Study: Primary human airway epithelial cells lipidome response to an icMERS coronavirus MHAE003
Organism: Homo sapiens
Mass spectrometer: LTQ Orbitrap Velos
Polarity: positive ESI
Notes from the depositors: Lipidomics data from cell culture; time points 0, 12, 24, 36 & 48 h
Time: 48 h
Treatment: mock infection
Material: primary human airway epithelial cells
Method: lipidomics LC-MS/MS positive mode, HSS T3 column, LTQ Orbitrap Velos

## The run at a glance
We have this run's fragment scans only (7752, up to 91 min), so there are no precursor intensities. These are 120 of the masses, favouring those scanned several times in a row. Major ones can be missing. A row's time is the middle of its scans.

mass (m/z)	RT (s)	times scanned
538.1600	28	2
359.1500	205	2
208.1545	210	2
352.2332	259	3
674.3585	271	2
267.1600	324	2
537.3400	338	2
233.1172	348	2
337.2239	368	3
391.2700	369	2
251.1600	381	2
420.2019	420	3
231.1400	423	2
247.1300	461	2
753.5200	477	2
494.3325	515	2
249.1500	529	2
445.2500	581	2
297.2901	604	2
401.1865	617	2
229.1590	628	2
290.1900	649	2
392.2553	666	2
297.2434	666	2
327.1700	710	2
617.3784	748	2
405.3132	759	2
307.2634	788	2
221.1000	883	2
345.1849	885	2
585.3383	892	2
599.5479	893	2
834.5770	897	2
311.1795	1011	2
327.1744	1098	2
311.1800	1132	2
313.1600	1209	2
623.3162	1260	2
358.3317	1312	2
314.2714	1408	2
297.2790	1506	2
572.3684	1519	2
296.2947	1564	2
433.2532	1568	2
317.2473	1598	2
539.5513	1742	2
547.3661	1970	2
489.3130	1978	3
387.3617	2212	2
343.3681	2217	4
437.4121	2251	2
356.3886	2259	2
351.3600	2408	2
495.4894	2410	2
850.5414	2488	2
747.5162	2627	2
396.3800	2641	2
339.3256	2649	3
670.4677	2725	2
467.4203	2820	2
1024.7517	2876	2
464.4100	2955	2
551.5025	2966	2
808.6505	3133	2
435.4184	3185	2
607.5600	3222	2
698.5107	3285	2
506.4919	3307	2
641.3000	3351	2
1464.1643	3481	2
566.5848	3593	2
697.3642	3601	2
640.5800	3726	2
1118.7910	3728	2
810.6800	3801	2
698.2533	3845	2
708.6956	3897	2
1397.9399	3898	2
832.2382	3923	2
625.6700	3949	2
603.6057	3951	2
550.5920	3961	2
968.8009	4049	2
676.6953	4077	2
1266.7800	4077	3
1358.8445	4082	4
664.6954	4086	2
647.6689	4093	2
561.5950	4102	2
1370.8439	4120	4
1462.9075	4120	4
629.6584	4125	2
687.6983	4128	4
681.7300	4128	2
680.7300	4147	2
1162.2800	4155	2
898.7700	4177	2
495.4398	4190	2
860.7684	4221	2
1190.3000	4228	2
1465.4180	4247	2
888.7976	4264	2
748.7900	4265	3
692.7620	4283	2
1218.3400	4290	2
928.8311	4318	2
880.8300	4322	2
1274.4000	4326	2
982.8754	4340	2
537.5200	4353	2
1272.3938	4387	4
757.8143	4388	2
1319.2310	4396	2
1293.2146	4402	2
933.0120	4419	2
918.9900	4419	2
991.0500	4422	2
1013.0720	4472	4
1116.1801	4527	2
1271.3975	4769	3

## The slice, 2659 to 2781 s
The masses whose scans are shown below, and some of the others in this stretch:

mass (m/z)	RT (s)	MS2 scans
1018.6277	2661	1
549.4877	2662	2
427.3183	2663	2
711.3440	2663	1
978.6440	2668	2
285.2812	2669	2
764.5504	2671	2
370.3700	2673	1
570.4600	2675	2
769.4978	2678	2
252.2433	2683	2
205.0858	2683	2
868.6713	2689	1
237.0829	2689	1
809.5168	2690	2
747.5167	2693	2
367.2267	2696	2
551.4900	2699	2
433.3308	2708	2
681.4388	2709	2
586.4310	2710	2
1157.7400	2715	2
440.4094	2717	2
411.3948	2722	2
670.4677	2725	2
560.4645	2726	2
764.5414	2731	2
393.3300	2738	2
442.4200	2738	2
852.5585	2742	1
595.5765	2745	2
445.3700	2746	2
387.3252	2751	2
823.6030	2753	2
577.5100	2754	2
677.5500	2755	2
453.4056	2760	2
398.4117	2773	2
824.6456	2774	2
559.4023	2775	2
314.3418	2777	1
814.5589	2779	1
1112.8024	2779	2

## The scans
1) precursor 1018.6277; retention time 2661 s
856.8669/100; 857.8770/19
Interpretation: Tentative composition C50H93NNaO18+. This scan alone may not settle the call.

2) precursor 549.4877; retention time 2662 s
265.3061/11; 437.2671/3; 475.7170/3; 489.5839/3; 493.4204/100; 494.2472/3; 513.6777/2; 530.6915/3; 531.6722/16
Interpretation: Tentative composition C35H65O4+. This scan alone may not settle the call.

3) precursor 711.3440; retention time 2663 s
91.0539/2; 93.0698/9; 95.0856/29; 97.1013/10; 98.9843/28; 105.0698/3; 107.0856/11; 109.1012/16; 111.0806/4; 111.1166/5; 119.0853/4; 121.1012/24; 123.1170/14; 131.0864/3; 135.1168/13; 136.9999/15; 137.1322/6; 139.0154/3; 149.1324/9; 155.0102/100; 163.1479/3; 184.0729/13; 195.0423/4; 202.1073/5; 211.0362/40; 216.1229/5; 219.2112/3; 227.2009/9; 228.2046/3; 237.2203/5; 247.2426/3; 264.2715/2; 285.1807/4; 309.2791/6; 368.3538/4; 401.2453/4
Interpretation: Low-mass fragments fit 149.1324 C11H17+, 137.1322 C10H17+, 135.1168 C10H15+, 123.1170 C9H15+, 121.1012 C9H13+, 111.1166 C8H15+, 109.1012 C8H13+, 107.0856 C8H11+, 97.1013 C7H13+, 95.0856 C7H11+, 93.0698 C7H9+.

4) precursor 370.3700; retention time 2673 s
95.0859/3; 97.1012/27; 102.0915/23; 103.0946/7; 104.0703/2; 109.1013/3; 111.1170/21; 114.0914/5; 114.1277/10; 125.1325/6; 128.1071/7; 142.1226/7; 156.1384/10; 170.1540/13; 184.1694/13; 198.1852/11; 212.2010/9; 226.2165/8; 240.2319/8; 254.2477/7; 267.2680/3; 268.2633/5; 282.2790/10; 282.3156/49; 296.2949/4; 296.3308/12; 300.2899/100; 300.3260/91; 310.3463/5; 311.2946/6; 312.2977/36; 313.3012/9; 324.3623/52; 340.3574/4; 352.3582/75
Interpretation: Low-mass fragments fit 125.1325 C9H17+, 114.1277 C7H16N+, 111.1170 C8H15+, 97.1012 C7H13+.

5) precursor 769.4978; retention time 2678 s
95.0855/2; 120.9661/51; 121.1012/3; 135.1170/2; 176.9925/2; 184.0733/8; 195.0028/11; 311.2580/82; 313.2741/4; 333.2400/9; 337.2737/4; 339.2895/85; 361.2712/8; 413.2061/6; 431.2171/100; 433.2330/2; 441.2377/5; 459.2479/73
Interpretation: Tentative composition C40H75NaO10P+. Confidence 0.69. Likely class: Glycerophospholipids.
Assigned peaks: m/z 195.0028 C3H9NaO6P+ | m/z 311.2580 C19H35O3+ | m/z 333.2400 C19H34NaO3+ | m/z 337.2737 C21H37O3+ | m/z 339.2895 C21H39O3+ | m/z 361.2712 C21H38NaO3+

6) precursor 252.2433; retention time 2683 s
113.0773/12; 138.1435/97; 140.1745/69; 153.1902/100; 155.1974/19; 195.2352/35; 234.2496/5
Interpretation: Ion formula C15H30N3+; adduct and structure open. This scan alone may not settle the call. Some main peaks are unassigned, so the spectrum may be mixed.

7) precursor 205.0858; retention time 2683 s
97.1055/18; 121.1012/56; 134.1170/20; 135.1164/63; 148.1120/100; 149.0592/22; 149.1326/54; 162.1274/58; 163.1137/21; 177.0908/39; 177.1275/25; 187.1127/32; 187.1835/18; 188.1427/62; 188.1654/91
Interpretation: Tentative composition C12H13O3+. This scan alone may not settle the call.

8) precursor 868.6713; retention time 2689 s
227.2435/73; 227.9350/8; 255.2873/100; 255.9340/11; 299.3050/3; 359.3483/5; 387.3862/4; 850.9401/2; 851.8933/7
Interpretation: Tentative composition C46H94NO13+. This scan alone may not settle the call. Some main peaks are unassigned, so the spectrum may be mixed.

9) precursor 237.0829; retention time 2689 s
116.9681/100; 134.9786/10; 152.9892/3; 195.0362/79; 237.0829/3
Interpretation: Reads as inorganic or metal-containing ion. Confidence 0.93.

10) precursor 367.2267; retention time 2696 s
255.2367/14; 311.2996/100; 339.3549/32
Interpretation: Ion formula C24H31O3+; adduct and structure open. This scan alone may not settle the call. Some main peaks are unassigned, so the spectrum may be mixed.

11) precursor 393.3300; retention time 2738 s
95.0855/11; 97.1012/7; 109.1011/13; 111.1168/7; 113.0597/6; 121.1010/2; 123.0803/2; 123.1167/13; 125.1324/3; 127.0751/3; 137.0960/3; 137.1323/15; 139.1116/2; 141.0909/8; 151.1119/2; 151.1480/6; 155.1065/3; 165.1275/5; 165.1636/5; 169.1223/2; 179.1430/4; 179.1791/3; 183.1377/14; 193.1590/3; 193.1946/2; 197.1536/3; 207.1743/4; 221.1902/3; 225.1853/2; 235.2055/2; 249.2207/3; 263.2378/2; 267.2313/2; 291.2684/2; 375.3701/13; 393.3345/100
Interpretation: Low-mass fragments fit 165.1636 C12H21+, 151.1480 C11H19+, 137.1323 C10H17+, 125.1324 C9H17+, 123.1167 C9H15+, 121.1010 C9H13+, 111.1168 C8H15+, 109.1011 C8H13+, 97.1012 C7H13+, 95.0855 C7H11+.

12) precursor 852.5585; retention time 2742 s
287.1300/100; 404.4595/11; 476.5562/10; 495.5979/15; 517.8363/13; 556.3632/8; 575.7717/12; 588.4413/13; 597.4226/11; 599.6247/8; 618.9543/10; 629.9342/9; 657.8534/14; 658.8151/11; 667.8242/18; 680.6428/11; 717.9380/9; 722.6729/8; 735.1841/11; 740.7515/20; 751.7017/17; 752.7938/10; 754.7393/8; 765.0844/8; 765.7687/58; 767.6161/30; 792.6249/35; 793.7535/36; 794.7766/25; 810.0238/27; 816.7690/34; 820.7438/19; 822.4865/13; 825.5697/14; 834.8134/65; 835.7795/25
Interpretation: Tentative composition C43H83NO13P+. Some main peaks are unassigned, so the spectrum may be mixed.

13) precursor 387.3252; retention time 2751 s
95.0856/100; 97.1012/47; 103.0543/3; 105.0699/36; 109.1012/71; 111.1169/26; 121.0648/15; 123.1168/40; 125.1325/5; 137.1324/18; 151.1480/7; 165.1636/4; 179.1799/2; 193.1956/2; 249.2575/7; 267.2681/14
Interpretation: Ion formula C26H43O2+; adduct and structure open. Confidence 0.99.
Assigned peaks: m/z 95.0856 C7H11+ | m/z 97.1012 C7H13+ | m/z 105.0699 C8H9+ | m/z 109.1012 C8H13+ | m/z 111.1169 C8H15+ | m/z 121.0648 C8H9O+ | m/z 123.1168 C9H15+ | m/z 125.1325 C9H17+ | m/z 137.1324 C10H17+ | m/z 151.1480 C11H19+ | m/z 249.2575 C18H33+ | m/z 267.2681 C18H35O+
Ranked candidates for C26H42O2 [M+H]+: 2-phenylethenyl octadecanoate, CCCCCCCCCCCCCCCCCC(=O)OC=Cc1ccccc1: 39% | 1-Phenyl-1,3-eicosanedione, CCCCCCCCCCCCCCCCCC(=O)CC(=O)c1ccccc1: 13% | (4-ethenylphenyl) octadecanoate, C=Cc1ccc(OC(=O)CCCCCCCCCCCCCCCCC)cc1: 7% | none of these: 41%

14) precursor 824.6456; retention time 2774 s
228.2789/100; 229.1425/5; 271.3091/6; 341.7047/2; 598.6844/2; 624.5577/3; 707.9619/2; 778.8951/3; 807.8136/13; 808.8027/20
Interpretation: Tentative composition C44H90NO12+. This scan alone may not settle the call. Some main peaks are unassigned, so the spectrum may be mixed.

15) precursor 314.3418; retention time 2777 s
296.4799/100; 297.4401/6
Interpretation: Tentative composition C20H44NO+.

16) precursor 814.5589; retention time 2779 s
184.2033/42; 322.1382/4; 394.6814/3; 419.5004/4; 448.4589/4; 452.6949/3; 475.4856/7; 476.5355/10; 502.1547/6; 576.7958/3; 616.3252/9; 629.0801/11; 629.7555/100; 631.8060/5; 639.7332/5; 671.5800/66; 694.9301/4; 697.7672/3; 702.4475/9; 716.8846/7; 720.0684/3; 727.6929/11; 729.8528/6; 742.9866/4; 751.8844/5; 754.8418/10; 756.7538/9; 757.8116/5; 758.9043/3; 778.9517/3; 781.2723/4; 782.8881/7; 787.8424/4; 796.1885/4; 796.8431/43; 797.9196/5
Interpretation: Tentative composition C44H81NO10P+. Some main peaks are unassigned, so the spectrum may be mixed.

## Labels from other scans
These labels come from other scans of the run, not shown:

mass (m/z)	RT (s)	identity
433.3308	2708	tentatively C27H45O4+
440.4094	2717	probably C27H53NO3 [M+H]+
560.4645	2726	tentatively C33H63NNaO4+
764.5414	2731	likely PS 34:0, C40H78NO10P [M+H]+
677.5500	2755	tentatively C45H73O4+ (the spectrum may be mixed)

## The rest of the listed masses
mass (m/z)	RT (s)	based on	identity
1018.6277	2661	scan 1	tentatively C50H93NNaO18+
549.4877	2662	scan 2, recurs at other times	tentatively C35H65O4+ (perhaps background, or a peak's tail)
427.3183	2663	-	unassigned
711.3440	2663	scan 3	unassigned
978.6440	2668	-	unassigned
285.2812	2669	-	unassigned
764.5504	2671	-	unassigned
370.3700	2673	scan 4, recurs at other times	unassigned (perhaps background, or a peak's tail)
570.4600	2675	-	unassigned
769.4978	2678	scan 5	tentatively C40H75NaO10P+
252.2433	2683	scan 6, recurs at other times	probably C15H30N3+ (the spectrum may be mixed) (perhaps background, or a peak's tail)
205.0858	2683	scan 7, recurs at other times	tentatively C12H13O3+ (perhaps background, or a peak's tail)
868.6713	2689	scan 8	tentatively C46H94NO13+ (the spectrum may be mixed)
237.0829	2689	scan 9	probably an inorganic or metal-containing ion
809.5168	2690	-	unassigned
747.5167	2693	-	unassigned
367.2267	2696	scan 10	probably C24H31O3+ (the spectrum may be mixed)
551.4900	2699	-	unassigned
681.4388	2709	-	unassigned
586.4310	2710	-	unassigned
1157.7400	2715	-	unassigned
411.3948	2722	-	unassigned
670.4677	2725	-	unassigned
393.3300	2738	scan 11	unassigned
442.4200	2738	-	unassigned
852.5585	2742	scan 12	tentatively C43H83NO13P+ (the spectrum may be mixed)
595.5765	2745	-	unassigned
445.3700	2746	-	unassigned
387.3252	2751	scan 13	C26H43O2+
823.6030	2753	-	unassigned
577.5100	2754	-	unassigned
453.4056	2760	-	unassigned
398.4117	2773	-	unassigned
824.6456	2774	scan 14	tentatively C44H90NO12+ (the spectrum may be mixed)
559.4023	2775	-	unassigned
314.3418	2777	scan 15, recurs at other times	tentatively C20H44NO+ (perhaps background, or a peak's tail)
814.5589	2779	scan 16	tentatively C44H81NO10P+ (the spectrum may be mixed)
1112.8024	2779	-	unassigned